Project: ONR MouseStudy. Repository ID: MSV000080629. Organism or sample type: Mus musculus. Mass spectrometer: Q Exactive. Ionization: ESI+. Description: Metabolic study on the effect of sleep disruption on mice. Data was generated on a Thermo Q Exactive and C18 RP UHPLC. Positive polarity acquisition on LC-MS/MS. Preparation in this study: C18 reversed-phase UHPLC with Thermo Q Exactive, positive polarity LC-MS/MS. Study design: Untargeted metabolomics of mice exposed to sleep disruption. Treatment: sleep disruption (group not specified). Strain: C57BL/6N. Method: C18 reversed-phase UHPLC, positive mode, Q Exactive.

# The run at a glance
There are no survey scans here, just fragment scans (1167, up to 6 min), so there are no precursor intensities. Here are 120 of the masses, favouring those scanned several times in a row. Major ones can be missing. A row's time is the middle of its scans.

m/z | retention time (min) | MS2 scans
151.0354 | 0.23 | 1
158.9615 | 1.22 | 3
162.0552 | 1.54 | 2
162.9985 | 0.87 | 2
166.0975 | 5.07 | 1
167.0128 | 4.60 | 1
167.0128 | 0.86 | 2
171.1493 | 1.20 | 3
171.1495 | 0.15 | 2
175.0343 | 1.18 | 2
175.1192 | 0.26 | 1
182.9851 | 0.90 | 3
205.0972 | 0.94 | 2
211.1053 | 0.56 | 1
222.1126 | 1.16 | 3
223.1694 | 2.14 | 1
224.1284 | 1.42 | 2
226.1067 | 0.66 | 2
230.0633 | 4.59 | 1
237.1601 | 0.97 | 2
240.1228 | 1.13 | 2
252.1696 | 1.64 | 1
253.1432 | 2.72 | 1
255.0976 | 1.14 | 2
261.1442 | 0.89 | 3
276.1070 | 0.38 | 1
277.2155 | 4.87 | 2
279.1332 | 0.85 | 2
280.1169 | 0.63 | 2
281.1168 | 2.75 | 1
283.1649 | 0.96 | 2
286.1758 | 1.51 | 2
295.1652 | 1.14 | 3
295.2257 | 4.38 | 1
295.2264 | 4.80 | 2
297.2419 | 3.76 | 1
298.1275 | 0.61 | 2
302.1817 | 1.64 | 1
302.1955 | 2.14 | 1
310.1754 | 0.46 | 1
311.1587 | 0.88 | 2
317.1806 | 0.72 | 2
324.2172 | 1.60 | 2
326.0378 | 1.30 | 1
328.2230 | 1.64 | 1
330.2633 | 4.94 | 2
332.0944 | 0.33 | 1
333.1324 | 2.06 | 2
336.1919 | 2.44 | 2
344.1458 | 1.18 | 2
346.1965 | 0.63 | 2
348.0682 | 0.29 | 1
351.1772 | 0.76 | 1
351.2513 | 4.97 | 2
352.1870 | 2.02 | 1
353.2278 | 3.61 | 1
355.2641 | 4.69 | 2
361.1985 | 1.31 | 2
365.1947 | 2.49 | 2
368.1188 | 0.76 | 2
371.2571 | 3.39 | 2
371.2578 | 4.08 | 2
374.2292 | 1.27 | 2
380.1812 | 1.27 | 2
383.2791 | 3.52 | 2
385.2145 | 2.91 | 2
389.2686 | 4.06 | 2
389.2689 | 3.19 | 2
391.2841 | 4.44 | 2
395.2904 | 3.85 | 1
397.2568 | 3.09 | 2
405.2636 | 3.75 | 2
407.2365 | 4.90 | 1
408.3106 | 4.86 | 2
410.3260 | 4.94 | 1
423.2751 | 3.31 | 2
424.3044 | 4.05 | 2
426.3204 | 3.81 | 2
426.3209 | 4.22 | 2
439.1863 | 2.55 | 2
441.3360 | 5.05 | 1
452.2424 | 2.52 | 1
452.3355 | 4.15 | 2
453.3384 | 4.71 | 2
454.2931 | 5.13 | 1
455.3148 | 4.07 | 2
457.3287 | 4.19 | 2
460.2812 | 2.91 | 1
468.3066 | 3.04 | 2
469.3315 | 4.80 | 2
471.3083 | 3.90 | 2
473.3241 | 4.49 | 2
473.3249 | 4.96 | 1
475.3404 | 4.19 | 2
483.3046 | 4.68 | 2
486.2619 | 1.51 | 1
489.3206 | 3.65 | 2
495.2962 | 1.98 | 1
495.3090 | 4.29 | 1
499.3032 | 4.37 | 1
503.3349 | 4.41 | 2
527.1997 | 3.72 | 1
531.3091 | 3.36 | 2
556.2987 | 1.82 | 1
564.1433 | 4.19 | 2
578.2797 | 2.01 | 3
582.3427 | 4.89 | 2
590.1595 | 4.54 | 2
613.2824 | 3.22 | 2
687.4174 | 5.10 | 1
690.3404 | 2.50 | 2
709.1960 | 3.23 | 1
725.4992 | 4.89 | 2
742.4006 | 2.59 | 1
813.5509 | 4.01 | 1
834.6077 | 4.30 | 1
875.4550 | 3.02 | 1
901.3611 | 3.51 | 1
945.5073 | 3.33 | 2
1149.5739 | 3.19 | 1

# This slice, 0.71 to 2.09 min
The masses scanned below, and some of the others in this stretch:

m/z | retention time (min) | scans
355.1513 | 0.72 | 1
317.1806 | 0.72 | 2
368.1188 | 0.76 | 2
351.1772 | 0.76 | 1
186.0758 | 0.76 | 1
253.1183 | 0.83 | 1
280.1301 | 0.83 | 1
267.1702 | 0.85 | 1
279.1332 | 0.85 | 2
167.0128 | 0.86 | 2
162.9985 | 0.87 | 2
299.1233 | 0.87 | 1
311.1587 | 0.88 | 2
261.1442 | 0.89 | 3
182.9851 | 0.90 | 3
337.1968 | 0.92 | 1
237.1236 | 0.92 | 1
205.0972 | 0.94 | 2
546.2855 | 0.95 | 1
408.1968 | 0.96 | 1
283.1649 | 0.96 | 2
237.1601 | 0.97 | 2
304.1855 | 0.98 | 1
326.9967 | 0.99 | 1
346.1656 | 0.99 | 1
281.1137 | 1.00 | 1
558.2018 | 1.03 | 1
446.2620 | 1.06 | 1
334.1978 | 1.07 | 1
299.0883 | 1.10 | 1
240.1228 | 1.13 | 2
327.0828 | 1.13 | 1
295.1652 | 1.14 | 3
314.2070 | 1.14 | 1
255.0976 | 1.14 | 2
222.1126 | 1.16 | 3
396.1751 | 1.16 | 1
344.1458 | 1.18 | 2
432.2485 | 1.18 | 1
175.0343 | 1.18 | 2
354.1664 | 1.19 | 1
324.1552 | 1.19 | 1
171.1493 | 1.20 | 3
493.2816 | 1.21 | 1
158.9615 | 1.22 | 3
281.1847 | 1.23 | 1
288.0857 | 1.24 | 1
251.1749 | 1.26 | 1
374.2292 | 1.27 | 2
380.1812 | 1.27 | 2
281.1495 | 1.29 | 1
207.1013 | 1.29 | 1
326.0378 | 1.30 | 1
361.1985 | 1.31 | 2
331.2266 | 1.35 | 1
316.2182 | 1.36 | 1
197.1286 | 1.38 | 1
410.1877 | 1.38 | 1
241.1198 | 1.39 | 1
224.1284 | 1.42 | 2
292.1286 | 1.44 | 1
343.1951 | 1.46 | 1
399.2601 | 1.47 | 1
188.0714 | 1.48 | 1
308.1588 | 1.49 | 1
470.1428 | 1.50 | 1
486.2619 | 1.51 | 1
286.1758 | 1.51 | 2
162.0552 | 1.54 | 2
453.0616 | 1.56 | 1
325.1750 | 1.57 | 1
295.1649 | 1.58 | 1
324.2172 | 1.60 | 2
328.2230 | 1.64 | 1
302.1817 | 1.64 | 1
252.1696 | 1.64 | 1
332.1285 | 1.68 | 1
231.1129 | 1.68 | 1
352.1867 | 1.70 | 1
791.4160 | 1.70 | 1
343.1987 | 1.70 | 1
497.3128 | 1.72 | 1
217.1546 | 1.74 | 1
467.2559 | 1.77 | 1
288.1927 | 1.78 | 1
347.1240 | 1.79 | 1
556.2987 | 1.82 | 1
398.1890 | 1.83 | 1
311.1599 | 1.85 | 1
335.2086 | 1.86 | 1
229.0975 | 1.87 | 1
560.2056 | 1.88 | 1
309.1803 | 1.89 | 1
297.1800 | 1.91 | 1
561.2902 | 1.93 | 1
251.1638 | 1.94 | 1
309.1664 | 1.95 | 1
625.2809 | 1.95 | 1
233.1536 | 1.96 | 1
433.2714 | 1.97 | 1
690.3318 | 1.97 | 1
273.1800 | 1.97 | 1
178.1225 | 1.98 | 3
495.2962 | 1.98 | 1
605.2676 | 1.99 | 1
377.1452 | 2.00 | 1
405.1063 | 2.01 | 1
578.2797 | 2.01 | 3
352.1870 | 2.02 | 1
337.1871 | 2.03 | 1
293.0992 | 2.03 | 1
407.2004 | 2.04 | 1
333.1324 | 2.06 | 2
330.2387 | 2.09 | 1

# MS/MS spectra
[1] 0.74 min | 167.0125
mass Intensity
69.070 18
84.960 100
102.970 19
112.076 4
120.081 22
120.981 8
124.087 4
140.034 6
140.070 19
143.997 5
Probably not a sample metabolite as such: calcium adduct ion, CaC5H7N2O2+.

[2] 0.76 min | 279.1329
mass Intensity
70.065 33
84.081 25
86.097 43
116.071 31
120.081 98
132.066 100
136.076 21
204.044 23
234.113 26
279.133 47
C14H19N2O4+; most likely C14H18N2O4 as [M+H]+. No structure assigned. Class: Carboxylic acids and derivatives.
Candidates for C14H18N2O4 [M+H]+, with the chance of each: 0.39 NC(Cc1ccccc1)C(=O)N1CC(O)CC1C(=O)O; 0.61 none of these
Assigned peaks: 279.133: C14H19N2O4+ precursor; 234.113: C13H16NO3+ (loss of CH3NO); 136.076: C8H10NO+ (loss of C6H9NO3); 132.066: C5H10NO3+ (loss of C9H9NO); 120.081: C8H10N+ (loss of C6H9NO4); 116.071: C5H10NO2+ (loss of C9H9NO2); 86.097: C5H12N+ (loss of C9H7NO4); 84.081: C5H10N+ (loss of C9H9NO4); 70.065: C4H8N+

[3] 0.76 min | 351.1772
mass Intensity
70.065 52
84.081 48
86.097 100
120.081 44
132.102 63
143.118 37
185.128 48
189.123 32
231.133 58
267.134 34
C14H27N2O8+; most likely C14H26N2O8 as [M+H]+. No structure assigned. Class: Carboxylic acids and derivatives.
Assigned peaks: 267.134: C13H19N2O4+; 231.133: C10H19N2O4+ (loss of C4H8O4); 189.123: C8H17N2O3+ (loss of C6H10O5); 185.128: C9H17N2O2+ (loss of C5H10O6); 143.118: C7H15N2O+; 132.102: C6H14NO2+; 120.081: C8H10N+; 86.097: C5H12N+; 84.081: C5H10N+; 70.065: C4H8N+

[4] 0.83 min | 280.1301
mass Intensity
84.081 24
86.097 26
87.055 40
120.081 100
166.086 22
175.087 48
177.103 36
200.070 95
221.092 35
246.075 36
Level 3: C13H17N3O4 | [M+H]+ | asparaginyl-phenylalanine or isomer | NC(=O)CC(N)C(=O)NC(Cc1ccccc1)C(=O)O. Compound class: Organic acids and derivatives / Carboxylic acids and derivatives.
Assigned peaks: 221.092: C11H13N2O3+ (loss of C2H5NO); 200.070: C12H10NO2+; 177.103: C10H13N2O+ (loss of C3H5NO3); 175.087: C10H11N2O+ (loss of C3H7NO3); 166.086: C9H12NO2+ (loss of C4H6N2O2); 120.081: C8H10N+ (loss of C5H8N2O4); 87.055: C3H7N2O+ (loss of C10H11NO3); 86.097: C5H12N+ (loss of C8H6N2O4); 84.081: C5H10N+ (loss of C8H8N2O4)

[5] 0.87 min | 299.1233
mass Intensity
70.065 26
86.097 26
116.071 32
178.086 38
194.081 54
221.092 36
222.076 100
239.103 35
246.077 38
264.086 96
Best ion formula, uncertain: C13H19N2O6+.
Candidates for C13H15NO6 [M+NH4]+, with the chance of each: 0.16 O=C(O)CCc1cc(O)c2n(c1=O)C(C(=O)O)CCC2; 0.84 none of these
Assigned peaks: 264.086: C13H14NO5+ (loss of H2O + NH3); 246.077: C13H12NO4+ (loss of 2 H2O + NH3); 239.103: C11H15N2O4+ (loss of C2H4O2); 222.076: C11H12NO4+ (loss of C2H7NO2); 221.092: C11H13N2O3+ (loss of C2H6O3); 194.081: C10H12NO3+ (loss of C3H7NO3); 178.086: C10H12NO2+ (loss of C3H7NO4); 116.071: C5H10NO2+ (loss of C8H9NO4); 86.097: C5H12N+; 70.065: C4H8N+

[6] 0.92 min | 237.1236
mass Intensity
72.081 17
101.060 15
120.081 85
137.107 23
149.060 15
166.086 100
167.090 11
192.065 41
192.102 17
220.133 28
C12H16N2O3, [M+H]+: Ala-phe or an isomer (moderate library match). CC(N)C(=O)NC(Cc1ccccc1)C(=O)O. (Organic acids and derivatives > Carboxylic acids and derivatives).
Assigned peaks: 166.086: C9H12NO2+ (loss of C3H5NO); 149.060: C9H9O2+ (loss of C3H8N2O); 120.081: C8H10N+ (loss of C4H7NO3)

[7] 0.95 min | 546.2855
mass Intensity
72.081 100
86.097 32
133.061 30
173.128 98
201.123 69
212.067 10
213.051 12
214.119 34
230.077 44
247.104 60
C22H40N7O9+; most likely C22H39N7O9 as [M+H]+. No structure assigned. Class: Carboxylic acids and derivatives.
Assigned peaks: 247.104: C8H15N4O5+; 214.119: C9H16N3O3+; 201.123: C9H17N2O3+; 173.128: C8H17N2O2+; 133.061: C4H9N2O3+; 86.097: C5H12N+; 72.081: C4H10N+

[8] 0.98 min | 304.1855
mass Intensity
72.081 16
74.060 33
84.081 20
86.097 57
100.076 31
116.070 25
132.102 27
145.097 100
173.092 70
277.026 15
C13H26N3O5+; most likely C13H25N3O5 as [M+H]+. No structure assigned.
Candidates for C13H25N3O5 [M+H]+, with the chance of each: 0.09 Thr-Ala-Ile, CCC(C)C(NC(=O)C(C)NC(=O)C(N)C(C)O)C(=O)O; 0.05 Thr-Ala-Leu, CC(C)CC(NC(=O)C(C)NC(=O)C(N)C(C)O)C(=O)O; 0.03 Ala-Thr-Ile, CCC(C)C(NC(=O)C(NC(=O)C(C)N)C(C)O)C(=O)O; 0.83 none of these
Assigned peaks: 173.092: C7H13N2O3+ (loss of C6H13NO2); 145.097: C6H13N2O2+ (loss of C7H13NO3); 132.102: C6H14NO2+ (loss of C7H12N2O3); 116.070: C5H10NO2+ (loss of C8H16N2O3); 100.076: C5H10NO+; 86.097: C5H12N+; 84.081: C5H10N+; 74.060: C3H8NO+; 72.081: C4H10N+

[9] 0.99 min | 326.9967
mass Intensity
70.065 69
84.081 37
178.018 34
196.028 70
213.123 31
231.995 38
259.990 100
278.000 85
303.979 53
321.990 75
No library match. No confident formula. Fragments with one fitting formula: 84.081 C5H10N+, 70.065 C4H8N+. Possible markers: 84.081 (lysine or pipecolate immonium), 70.065 (proline immonium).

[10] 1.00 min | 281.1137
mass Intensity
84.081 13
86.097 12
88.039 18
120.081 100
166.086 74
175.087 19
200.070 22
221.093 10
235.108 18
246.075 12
Formula C13H16N2O5, ion [M+H]+. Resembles Asp-Phe (NC(CC(=O)O)C(=O)NC(Cc1ccccc1)C(=O)O) but not peak for peak; possibly an isomer. (Organic acids and derivatives / Carboxylic acids and derivatives).
Assigned peaks: 246.075: C13H12NO4+ (loss of H2O + NH3); 235.108: C12H15N2O3+ (loss of CH2O2); 221.093: C11H13N2O3+ (loss of C2H4O2); 200.070: C12H10NO2+; 175.087: C10H11N2O+ (loss of C3H6O4); 166.086: C9H12NO2+ (loss of C4H5NO3); 120.081: C8H10N+ (loss of C5H7NO5); 88.039: C3H6NO2+ (loss of C10H11NO3)

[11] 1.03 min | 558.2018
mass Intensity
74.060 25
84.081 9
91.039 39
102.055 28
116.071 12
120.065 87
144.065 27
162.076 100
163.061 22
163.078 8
Level 4: C21H36NO16+.
Assigned peaks: 163.061: C6H11O5+; 162.076: C6H12NO4+; 144.065: C6H10NO3+; 120.065: C4H10NO3+; 116.071: C5H10NO2+; 102.055: C4H8NO2+; 91.039: C3H7O3+; 84.081: C5H10N+; 74.060: C3H8NO+

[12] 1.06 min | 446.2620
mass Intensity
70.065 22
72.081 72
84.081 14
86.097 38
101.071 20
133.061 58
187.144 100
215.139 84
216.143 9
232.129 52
C19H36N5O7+; most likely C19H35N5O7 as [M+H]+. No structure assigned.
Candidates for C19H35N5O7 [M+H]+, with the chance of each: 0.08 CC(C)CC(N)C(=O)NC(C(=O)NC(C(=O)NC(CC(N)=O)C(=O)O)C(C)C)C(C)O (in silico); 0.03 CCC(C)C(N)C(=O)NC(C(=O)NC(C(=O)NC(CC(N)=O)C(=O)O)C(C)C)C(C)O (in silico); 0.89 none of these
Assigned peaks: 232.129: C9H18N3O4+; 215.139: C10H19N2O3+; 187.144: C9H19N2O2+; 133.061: C4H9N2O3+; 101.071: C4H9N2O+; 86.097: C5H12N+; 84.081: C5H10N+; 72.081: C4H10N+; 70.065: C4H8N+

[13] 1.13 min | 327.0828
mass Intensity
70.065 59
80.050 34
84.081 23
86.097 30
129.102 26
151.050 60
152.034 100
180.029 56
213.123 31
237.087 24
C13H15N2O8+; most likely C13H14N2O8 as [M+H]+. No structure assigned. Class: Carboxylic acids and derivatives.
Assigned peaks: 237.087: C11H13N2O4+ (loss of C2H2O4); 180.029: C8H6NO4+ (loss of C5H9NO4); 152.034: C7H6NO3+ (loss of C6H9NO5); 151.050: C7H7N2O2+ (loss of C6H8O6); 84.081: C5H10N+; 80.050: C5H6N+; 70.065: C4H8N+

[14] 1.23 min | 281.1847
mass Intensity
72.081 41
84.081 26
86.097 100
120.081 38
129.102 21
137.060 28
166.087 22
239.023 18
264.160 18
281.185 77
C15H25N2O3+; most likely C15H24N2O3 as [M+H]+. No structure assigned.
Candidates for C15H24N2O3 [M+H]+, with the chance of each: 0.19 COc1cc(CCC(=O)NCCCCCN)ccc1O (in silico); 0.81 none of these
Assigned peaks: 281.185: C15H25N2O3+ precursor; 264.160: C15H22NO3+ (loss of NH3); 166.087: C9H12NO2+ (loss of C6H13NO); 137.060: C8H9O2+ (loss of C7H16N2O); 129.102: C6H13N2O+ (loss of C9H12O2); 120.081: C8H10N+ (loss of C7H15NO3); 86.097: C5H12N+ (loss of C10H13NO3); 84.081: C5H10N+ (loss of C10H15NO3); 72.081: C4H10N+

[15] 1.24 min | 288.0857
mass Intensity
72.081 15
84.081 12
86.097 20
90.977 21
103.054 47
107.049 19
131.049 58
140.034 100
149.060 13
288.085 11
C15H14NO5+; most likely C15H13NO5 as [M+H]+. No structure assigned.
Candidates for C15H13NO5 [M+H]+, with the chance of each: 0.17 O=C(OC(Cc1ccccc1)C(=O)O)c1cccnc1O (in silico); 0.10 O=C(O)c1ccc(=O)n(C(Cc2ccccc2)C(=O)O)c1; 0.73 none of these
Assigned peaks: 288.085: C15H14NO5+ precursor; 149.060: C9H9O2+ (loss of C6H5NO3); 140.034: C6H6NO3+ (loss of C9H8O2); 131.049: C9H7O+ (loss of C6H7NO4); 107.049: C7H7O+ (loss of C8H7NO4); 103.054: C8H7+ (loss of C7H7NO5)

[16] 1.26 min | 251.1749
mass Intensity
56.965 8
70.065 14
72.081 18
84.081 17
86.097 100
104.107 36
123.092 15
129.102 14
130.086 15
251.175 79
Composition C14H23N2O2+; not identified further.
Candidates for C14H22N2O2 [M+H]+, with the chance of each: 0.06 NCCCCCNC(=O)CCc1ccccc1O (in silico); 0.05 NCCCCCNC(=O)CCc1ccc(O)cc1 (in silico); 0.89 none of these
Assigned peaks: 251.175: C14H23N2O2+ precursor; 130.086: C6H12NO2+ (loss of C8H11N); 129.102: C6H13N2O+ (loss of C8H10O); 123.092: C7H11N2+ (loss of C7H12O2); 104.107: C5H14NO+ (loss of C9H9NO); 86.097: C5H12N+ (loss of C9H11NO2); 84.081: C5H10N+ (loss of C9H13NO2); 72.081: C4H10N+ (loss of C10H13NO2); 70.065: C4H8N+ (loss of C10H15NO2)

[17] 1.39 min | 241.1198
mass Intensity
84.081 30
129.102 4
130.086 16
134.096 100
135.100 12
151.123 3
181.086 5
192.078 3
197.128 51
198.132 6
C11H17N2O4+; most likely C11H16N2O4 as [M+H]+. No structure assigned. Class: Carboxylic acids and derivatives.
Candidates for C11H16N2O4 [M+H]+, with the chance of each: 0.12 NC(CCCCn1cccc1C(=O)O)C(=O)O (in silico); 0.88 none of these
Assigned peaks: 197.128: C10H17N2O2+ (loss of CO2); 181.086: C10H13O3+ (loss of CH4N2O); 134.096: C9H12N+ (loss of C2H5NO4); 130.086: C6H12NO2+ (loss of C5H5NO2); 84.081: C5H10N+ (loss of C6H7NO4)

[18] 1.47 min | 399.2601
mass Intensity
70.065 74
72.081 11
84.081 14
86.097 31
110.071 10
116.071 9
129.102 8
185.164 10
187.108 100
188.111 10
C19H35N4O5+; most likely C19H34N4O5 as [M+H]+. No structure assigned. Class: Polypeptides.
Candidates for C19H34N4O5 [M+H]+, with the chance of each: 0.06 CC(C)CC(N)C(=O)NC(C(=O)N1CCCC1C(=O)NC(C)C(=O)O)C(C)C (in silico); 0.04 CCC(C)C(N)C(=O)NC(C(=O)N1CCCC1C(=O)NC(C)C(=O)O)C(C)C (in silico); 0.04 CCC(C)C(NC(=O)C(N)C(C)C)C(=O)N1CCCC1C(=O)NC(C)C(=O)O (in silico); 0.86 none of these
Assigned peaks: 187.108: C8H15N2O3+; 185.164: C10H21N2O+; 129.102: C6H13N2O+; 116.071: C5H10NO2+; 110.071: C5H8N3+; 86.097: C5H12N+; 84.081: C5H10N+; 72.081: C4H10N+; 70.065: C4H8N+

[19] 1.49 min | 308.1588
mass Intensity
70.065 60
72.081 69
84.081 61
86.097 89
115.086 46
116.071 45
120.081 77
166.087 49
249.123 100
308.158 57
C13H23N3NaO4+; most likely C13H23N3O4 as [M+Na]+. No structure assigned.
Assigned peaks: 308.158: C13H23N3NaO4+ precursor; 249.123: C13H17N2O3+; 166.087: C9H12NO2+ (loss of C4H11N2NaO2); 120.081: C8H10N+ (loss of C5H13N2NaO4); 116.071: C5H10NO2+ (loss of C8H13N2NaO2); 115.086: C5H11N2O+ (loss of C8H12NNaO3); 86.097: C5H12N+; 84.081: C5H10N+; 72.081: C4H10N+; 70.065: C4H8N+

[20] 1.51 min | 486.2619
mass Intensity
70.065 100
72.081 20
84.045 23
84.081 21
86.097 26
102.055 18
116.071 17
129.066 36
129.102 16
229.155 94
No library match. Candidate ion formulas, none certain: C23H40N3O6S+ 0.25. Fragments with one fitting formula: 129.066 C5H9N2O2+, 116.071 C5H10NO2+, 102.055 C4H8NO2+, 86.097 C5H12N+, 84.081 C5H10N+, 84.045 C4H6NO+, 72.081 C4H10N+, 70.065 C4H8N+. Possible markers: 86.097 (leucine or isoleucine immonium), 84.081 (lysine or pipecolate immonium), 84.045 (glutamate or glutamine fragment).

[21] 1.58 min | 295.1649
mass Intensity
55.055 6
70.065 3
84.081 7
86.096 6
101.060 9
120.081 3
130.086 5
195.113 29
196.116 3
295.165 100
Composition C15H23N2O4+; not identified further.
Assigned peaks: 295.165: C15H23N2O4+ precursor; 195.113: C10H15N2O2+ (loss of C5H8O2); 130.086: C6H12NO2+ (loss of C9H11NO2); 120.081: C8H10N+ (loss of C7H13NO4); 101.060: C5H9O2+ (loss of C10H14N2O2); 86.096: C5H12N+; 84.081: C5H10N+; 70.065: C4H8N+; 55.055: C4H7+

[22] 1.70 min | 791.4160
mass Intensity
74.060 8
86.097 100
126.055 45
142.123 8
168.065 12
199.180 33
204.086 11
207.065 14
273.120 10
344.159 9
C33H59N8O14+; most likely C33H58N8O14 as [M+H]+. No structure assigned.
Assigned peaks: 207.065: C11H11O4+; 204.086: C8H14NO5+; 199.180: C11H23N2O+; 168.065: C8H10NO3+; 142.123: C8H16NO+; 126.055: C6H8NO2+; 86.097: C5H12N+; 74.060: C3H8NO+

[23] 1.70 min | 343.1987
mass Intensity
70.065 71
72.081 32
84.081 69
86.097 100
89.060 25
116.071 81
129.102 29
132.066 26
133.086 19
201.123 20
C15H27N4O5+; most likely C15H26N4O5 as [M+H]+. No structure assigned.
Candidates for C15H26N4O5 [M+H]+, with the chance of each: 0.48 Leu-Asn-Pro, CC(C)CC(N)C(=O)NC(CC(N)=O)C(=O)N1CCCC1C(=O)O; 0.03 Ile-Asn-Pro, CCC(C)C(N)C(=O)NC(CC(N)=O)C(=O)N1CCCC1C(=O)O; 0.49 none of these
Assigned peaks: 201.123: C9H17N2O3+ (loss of C6H10N2O2); 133.086: C6H13O3+; 132.066: C5H10NO3+; 129.102: C6H13N2O+; 116.071: C5H10NO2+; 89.060: C4H9O2+; 86.097: C5H12N+; 84.081: C5H10N+; 72.081: C4H10N+; 70.065: C4H8N+

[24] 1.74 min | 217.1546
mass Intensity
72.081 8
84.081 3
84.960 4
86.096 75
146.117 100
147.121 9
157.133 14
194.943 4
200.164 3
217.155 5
C10H21N2O3+; most likely C10H20N2O3 as [M+H]+. No structure assigned. Class: Carboxylic acids and derivatives.
Assigned peaks: 217.155: C10H21N2O3+ precursor; 157.133: C8H17N2O+ (loss of C2H4O2); 146.117: C7H16NO2+ (loss of C3H5NO); 86.096: C5H12N+ (loss of C5H9NO3); 72.081: C4H10N+ (loss of C6H11NO3)

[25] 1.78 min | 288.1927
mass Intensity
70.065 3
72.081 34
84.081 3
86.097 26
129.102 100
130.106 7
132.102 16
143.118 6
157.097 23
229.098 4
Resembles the [M+H]+ spectrum of ValylIsoleucine (CCC(C)C(NC(=O)C(N)C(C)C)C(=O)O, m/z 231.1703); the precursor differs by +C2H3NO. Ion C13H26N3O4+, neutral C13H25N3O4. The link is tentative.
Assigned peaks: 143.118: C7H15N2O+ (loss of C6H11NO3); 132.102: C6H14NO2+ (loss of C7H12N2O2); 129.102: C6H13N2O+ (loss of C7H13NO3); 86.097: C5H12N+; 84.081: C5H10N+; 72.081: C4H10N+; 70.065: C4H8N+

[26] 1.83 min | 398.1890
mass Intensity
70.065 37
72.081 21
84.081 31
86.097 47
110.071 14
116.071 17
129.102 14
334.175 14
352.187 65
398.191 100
Best ion formula, uncertain: C18H28N3O7+.
Assigned peaks: 398.191: C18H28N3O7+ precursor; 352.187: C17H26N3O5+ (loss of CH2O2); 334.175: C17H24N3O4+ (loss of CH2O2 + H2O); 129.102: C6H13N2O+; 116.071: C5H10NO2+; 110.071: C5H8N3+; 86.097: C5H12N+; 84.081: C5H10N+; 72.081: C4H10N+; 70.065: C4H8N+

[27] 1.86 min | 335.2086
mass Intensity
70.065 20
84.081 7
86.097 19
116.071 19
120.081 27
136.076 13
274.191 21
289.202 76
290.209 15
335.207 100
Best ion formula, uncertain: C17H27N4O3+. This scan alone may not settle the call.
Assigned peaks: 335.207: C17H27N4O3+ precursor; 290.209: C16H26N4O+•; 289.202: C16H25N4O+ (loss of CH2O2); 274.191: C16H24N3O+ (loss of CH3NO2); 136.076: C8H10NO+ (loss of C9H17N3O2); 120.081: C8H10N+; 116.071: C5H10NO2+; 86.097: C5H12N+; 84.081: C5H10N+; 70.065: C4H8N+

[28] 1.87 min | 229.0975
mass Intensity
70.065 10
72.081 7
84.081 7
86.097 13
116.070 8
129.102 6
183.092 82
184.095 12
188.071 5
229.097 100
Best ion formula, uncertain: C13H13N2O2+.
Candidates for C13H12N2O2 [M+H]+, with the chance of each: 0.32 CC1=NC(C(=O)O)Cc2c1[nH]c1ccccc21; 0.68 none of these
Assigned peaks: 229.097: C13H13N2O2+ precursor; 188.071: C11H10NO2+ (loss of C2H3N); 183.092: C12H11N2+ (loss of CH2O2); 70.065: C4H8N+ (loss of C9H5NO2)

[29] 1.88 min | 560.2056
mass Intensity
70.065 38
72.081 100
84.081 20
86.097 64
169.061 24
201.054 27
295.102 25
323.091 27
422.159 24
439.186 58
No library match. No confident formula. Fragments with one fitting formula: 169.061 C7H9N2O3+, 86.097 C5H12N+, 84.081 C5H10N+, 72.081 C4H10N+, 70.065 C4H8N+. Possible markers: 84.081 (lysine or pipecolate immonium), 70.065 (proline immonium).

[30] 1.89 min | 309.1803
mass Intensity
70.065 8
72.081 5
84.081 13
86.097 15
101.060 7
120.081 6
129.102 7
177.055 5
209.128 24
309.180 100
C16H25N2O4+; most likely C16H24N2O4 as [M+H]+. No structure assigned. This scan alone may not settle the call.
Assigned peaks: 309.180: C16H25N2O4+ precursor; 209.128: C11H17N2O2+ (loss of C5H8O2); 177.055: C10H9O3+ (loss of C6H16N2O); 129.102: C6H13N2O+ (loss of C10H12O3); 120.081: C8H10N+ (loss of C8H15NO4); 101.060: C5H9O2+; 86.097: C5H12N+; 84.081: C5H10N+; 72.081: C4H10N+; 70.065: C4H8N+

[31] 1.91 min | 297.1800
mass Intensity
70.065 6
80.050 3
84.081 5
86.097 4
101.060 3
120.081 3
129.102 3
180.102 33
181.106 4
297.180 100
Best ion formula, uncertain: C15H25N2O4+. This ion alone may not settle the call.
Assigned peaks: 297.180: C15H25N2O4+ precursor; 180.102: C10H14NO2+ (loss of C5H11NO2); 129.102: C6H13N2O+ (loss of C9H12O3); 120.081: C8H10N+ (loss of C7H15NO4); 101.060: C5H9O2+ (loss of C10H16N2O2); 86.097: C5H12N+; 84.081: C5H10N+; 80.050: C5H6N+; 70.065: C4H8N+

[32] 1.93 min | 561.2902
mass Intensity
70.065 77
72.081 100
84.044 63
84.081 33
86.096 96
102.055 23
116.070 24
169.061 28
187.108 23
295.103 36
C23H41N6O10+; most likely C23H40N6O10 as [M+H]+. No structure assigned. This scan alone may not settle the call.
Assigned peaks: 187.108: C8H15N2O3+; 169.061: C7H9N2O3+; 116.070: C5H10NO2+; 102.055: C4H8NO2+; 86.096: C5H12N+; 84.081: C5H10N+; 84.044: C4H6NO+; 72.081: C4H10N+; 70.065: C4H8N+

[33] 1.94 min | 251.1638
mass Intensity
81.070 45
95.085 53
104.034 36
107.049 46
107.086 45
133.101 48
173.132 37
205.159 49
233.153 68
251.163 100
C15H23O3+; most likely C15H22O3 as [M+H]+. No structure assigned.
Assigned peaks: 251.163: C15H23O3+ precursor; 233.153: C15H21O2+ (loss of H2O); 205.159: C14H21O+ (loss of CH2O2); 173.132: C13H17+ (loss of C2H6O3); 133.101: C10H13+ (loss of C5H10O3); 107.086: C8H11+ (loss of C7H12O3); 107.049: C7H7O+ (loss of C8H16O2); 95.085: C7H11+ (loss of C8H12O3); 81.070: C6H9+ (loss of C9H14O3)

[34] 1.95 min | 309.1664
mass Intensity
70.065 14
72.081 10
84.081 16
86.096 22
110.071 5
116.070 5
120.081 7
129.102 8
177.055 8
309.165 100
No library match. Candidate ion formulas, none certain: C13H21N6O3+ 0.77; C12H25N2O7+ 0.12; C13H29N2O2S2+ 0.11. Under C13H21N6O3+: peaks explained: 129.102 C6H13N2O+, 120.081 C8H10N+, 116.070 C5H10NO2+, 110.071 C5H8N3+, 86.096 C5H12N+, 84.081 C5H10N+, 72.081 C4H10N+, 70.065 C4H8N+.

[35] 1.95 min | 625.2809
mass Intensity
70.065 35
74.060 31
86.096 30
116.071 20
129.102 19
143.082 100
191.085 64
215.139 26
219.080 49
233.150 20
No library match. No confident formula. Fragments with one fitting formula: 143.082 C6H11N2O2+, 129.102 C6H13N2O+, 116.071 C5H10NO2+, 86.096 C5H12N+, 74.060 C3H8NO+, 70.065 C4H8N+. Possible markers: 86.096 (leucine or isoleucine immonium), 70.065 (proline immonium).

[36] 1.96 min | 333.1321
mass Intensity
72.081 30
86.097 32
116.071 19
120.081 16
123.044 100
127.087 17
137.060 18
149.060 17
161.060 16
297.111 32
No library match. No confident formula. Mass differences fit 2 H2O to 297.111. Fragments with one fitting formula: 127.087 C6H11N2O+, 120.081 C8H10N+, 116.071 C5H10NO2+, 86.097 C5H12N+, 72.081 C4H10N+. Possible markers: 120.081 (phenylalanine immonium), 86.097 (leucine or isoleucine immonium).

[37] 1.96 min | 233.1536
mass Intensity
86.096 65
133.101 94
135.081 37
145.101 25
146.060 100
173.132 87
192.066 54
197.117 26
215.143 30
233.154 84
Appears at about the same time as scan 33, and together they fit one molecule, C15H22O3, as [M+H]+ there and [M+H-H2O]+ here. Going by this scan only: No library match. No confident formula. Mass differences fit H2O to 215.143, C2H4O2 to 173.132. Fragments with one fitting formula: 173.132 C13H17+, 145.101 C11H13+, 135.081 C9H11O+, 133.101 C10H13+, 86.096 C5H12N+. Possible markers: 86.096 (leucine or isoleucine immonium).

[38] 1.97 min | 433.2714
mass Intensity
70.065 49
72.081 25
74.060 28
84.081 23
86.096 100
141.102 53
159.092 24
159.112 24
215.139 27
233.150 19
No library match. No confident formula. Fragments with one fitting formula: 159.092 C10H11N2+, 86.096 C5H12N+, 84.081 C5H10N+, 74.060 C3H8NO+, 72.081 C4H10N+, 70.065 C4H8N+. Possible markers: 159.092 (tryptophan immonium), 86.096 (leucine or isoleucine immonium), 84.081 (lysine or pipecolate immonium).

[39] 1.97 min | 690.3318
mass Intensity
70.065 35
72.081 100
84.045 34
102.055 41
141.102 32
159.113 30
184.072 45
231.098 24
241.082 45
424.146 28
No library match. No confident formula. Fragments with one fitting formula: 159.113 C7H15N2O2+, 141.102 C7H13N2O+, 102.055 C4H8NO2+, 84.045 C4H6NO+, 72.081 C4H10N+, 70.065 C4H8N+. Possible markers: 84.045 (glutamate or glutamine fragment), 70.065 (proline immonium).

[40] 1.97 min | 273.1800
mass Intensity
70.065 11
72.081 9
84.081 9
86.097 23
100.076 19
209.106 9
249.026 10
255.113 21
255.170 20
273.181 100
Best ion formula, uncertain: C13H25N2O4+.
Assigned peaks: 273.181: C13H25N2O4+ precursor; 255.170: C13H23N2O3+ (loss of H2O); 100.076: C5H10NO+ (loss of C8H15NO3); 86.097: C5H12N+ (loss of C8H13NO4); 84.081: C5H10N+ (loss of C8H15NO4); 72.081: C4H10N+; 70.065: C4H8N+

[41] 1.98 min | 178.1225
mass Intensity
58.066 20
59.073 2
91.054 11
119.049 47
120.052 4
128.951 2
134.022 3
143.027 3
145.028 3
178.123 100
Composition C11H16NO+; not identified further. This scan alone may not settle the call.
Candidates for C11H16NO [M]+, with the chance of each: 0.07 (3-formylphenyl)methyl-trimethylazanium, C[N+](C)(C)Cc1cccc(C=O)c1; 0.04 (2-formylphenyl)methyl-trimethylazanium, C[N+](C)(C)Cc1ccccc1C=O; 0.89 none of these
Assigned peaks: 178.123: C11H16NO+ precursor; 119.049: C8H7O+ (loss of C3H9N); 91.054: C7H7+ (loss of C4H9NO); 58.066: C3H8N+ (loss of C8H8O)

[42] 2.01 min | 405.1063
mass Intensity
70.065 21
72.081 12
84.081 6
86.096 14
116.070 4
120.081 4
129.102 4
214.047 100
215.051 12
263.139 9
Best ion formula, uncertain: C20H18N2NaO6+.
Assigned peaks: 214.047: C10H9NNaO3+ (loss of C10H9NO3); 120.081: C8H10N+; 84.081: C5H10N+; 72.081: C4H10N+; 70.065: C4H8N+

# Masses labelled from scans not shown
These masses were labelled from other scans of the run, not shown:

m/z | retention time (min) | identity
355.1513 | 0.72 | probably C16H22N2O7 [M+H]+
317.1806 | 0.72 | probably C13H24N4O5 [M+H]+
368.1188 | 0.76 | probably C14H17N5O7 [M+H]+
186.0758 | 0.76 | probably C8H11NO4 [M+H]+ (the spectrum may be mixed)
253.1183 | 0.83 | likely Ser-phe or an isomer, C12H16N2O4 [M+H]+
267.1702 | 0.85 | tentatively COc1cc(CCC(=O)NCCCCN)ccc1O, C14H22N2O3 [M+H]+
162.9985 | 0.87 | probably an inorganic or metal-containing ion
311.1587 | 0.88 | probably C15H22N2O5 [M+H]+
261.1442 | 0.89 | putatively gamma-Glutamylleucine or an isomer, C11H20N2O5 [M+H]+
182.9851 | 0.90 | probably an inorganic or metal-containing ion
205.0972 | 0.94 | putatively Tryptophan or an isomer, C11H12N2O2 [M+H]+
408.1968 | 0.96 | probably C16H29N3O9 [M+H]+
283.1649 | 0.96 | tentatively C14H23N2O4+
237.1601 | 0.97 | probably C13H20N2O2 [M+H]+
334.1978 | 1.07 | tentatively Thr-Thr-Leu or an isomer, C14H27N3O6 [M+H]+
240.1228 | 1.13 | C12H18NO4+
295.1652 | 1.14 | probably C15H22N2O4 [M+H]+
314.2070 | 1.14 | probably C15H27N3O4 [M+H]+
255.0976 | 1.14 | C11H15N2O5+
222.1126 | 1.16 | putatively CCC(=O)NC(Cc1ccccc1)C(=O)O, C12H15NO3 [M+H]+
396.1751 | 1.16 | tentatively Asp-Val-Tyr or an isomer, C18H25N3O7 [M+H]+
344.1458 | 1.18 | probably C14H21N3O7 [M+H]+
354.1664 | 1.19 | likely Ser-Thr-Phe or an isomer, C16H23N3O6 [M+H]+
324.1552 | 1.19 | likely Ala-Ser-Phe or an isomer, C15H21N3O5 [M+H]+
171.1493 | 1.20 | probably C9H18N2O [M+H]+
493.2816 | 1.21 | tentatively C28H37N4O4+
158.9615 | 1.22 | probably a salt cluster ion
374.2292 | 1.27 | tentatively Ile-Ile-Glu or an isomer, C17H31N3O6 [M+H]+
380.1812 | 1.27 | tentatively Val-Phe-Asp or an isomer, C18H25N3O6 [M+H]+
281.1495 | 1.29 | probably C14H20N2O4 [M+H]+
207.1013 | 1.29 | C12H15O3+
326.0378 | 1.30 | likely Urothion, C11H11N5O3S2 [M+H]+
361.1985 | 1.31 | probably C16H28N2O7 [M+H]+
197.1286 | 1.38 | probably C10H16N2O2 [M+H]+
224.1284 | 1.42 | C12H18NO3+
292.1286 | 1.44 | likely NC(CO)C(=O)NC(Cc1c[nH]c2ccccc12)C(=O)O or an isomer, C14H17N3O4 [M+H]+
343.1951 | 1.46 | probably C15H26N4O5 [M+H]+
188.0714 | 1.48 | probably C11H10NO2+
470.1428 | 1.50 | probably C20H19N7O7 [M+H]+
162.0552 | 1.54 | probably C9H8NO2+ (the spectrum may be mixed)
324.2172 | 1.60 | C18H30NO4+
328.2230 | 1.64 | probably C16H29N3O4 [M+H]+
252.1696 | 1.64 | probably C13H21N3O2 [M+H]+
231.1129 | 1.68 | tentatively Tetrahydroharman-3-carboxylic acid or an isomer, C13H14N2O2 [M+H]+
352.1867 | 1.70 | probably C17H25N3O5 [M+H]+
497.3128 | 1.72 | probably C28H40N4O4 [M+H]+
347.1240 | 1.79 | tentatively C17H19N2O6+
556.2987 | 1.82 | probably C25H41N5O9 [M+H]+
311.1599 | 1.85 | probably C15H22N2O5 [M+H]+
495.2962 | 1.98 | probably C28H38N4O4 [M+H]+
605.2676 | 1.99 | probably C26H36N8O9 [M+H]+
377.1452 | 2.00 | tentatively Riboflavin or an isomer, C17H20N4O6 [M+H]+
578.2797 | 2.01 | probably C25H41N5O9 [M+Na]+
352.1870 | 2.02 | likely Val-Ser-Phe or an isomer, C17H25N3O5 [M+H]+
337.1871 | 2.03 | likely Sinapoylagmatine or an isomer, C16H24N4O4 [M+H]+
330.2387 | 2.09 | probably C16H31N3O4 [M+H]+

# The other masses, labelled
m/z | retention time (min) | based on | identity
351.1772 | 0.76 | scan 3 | probably C14H26N2O8 [M+H]+
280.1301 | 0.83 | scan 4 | tentatively asparaginyl-phenylalanine or an isomer, C13H17N3O4 [M+H]+
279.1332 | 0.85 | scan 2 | probably C14H18N2O4 [M+H]+
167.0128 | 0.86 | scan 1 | probably a calcium adduct ion
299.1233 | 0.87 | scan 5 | tentatively C13H19N2O6+
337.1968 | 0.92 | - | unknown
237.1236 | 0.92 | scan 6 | tentatively Ala-phe or an isomer, C12H16N2O3 [M+H]+
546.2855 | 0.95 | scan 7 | probably C22H39N7O9 [M+H]+
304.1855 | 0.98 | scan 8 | probably C13H25N3O5 [M+H]+
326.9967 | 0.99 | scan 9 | unknown
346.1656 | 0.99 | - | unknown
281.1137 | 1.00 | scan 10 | tentatively Asp-Phe or an isomer, C13H16N2O5 [M+H]+
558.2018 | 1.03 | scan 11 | C21H36NO16+
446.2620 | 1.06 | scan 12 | probably C19H35N5O7 [M+H]+
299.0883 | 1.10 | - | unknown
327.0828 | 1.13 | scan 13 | probably C13H14N2O8 [M+H]+
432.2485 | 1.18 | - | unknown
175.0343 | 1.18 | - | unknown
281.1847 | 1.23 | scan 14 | probably C15H24N2O3 [M+H]+
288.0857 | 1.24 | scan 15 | probably C15H13NO5 [M+H]+
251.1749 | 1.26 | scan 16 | C14H23N2O2+
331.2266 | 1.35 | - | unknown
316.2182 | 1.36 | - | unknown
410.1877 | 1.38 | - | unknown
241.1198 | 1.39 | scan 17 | probably C11H16N2O4 [M+H]+
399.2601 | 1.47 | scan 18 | probably C19H34N4O5 [M+H]+
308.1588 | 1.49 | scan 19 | probably C13H23N3O4 [M+Na]+
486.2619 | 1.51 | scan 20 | unknown
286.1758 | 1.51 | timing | probably [M+H]+ of the molecule that gives 308.1588 (C13H23N3O4)
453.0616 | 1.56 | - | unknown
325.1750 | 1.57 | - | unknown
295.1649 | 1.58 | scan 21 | C15H23N2O4+
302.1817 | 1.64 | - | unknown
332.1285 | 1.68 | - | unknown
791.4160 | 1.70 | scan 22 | probably C33H58N8O14 [M+H]+
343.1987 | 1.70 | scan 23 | probably C15H26N4O5 [M+H]+
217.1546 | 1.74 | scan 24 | probably C10H20N2O3 [M+H]+
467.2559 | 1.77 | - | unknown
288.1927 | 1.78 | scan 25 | probably C13H25N3O4 [M+H]+
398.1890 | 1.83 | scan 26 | tentatively C18H28N3O7+
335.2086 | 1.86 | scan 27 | tentatively C17H27N4O3+
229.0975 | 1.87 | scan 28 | tentatively C13H13N2O2+
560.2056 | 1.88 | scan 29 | unknown
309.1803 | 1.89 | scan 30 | probably C16H24N2O4 [M+H]+
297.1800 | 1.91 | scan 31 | tentatively C15H25N2O4+
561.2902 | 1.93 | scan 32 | probably C23H40N6O10 [M+H]+
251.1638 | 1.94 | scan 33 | probably C15H22O3 [M+H]+
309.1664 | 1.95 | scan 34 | unknown
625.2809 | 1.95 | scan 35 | unknown
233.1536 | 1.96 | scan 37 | unknown
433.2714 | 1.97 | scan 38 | unknown
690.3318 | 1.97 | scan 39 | unknown
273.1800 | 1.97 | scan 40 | tentatively C13H25N2O4+
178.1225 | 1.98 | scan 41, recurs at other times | probably C11H16NO+ (perhaps background, or a peak's tail)
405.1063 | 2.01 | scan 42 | tentatively C20H18N2NaO6+
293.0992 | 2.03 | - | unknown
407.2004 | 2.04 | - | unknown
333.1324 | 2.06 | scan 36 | unknown

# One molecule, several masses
- At 1.49 min, 2 masses probably come from one molecule, C13H23N3O4: 308.1588 [M+Na]+ and 286.1758 [M+H]+.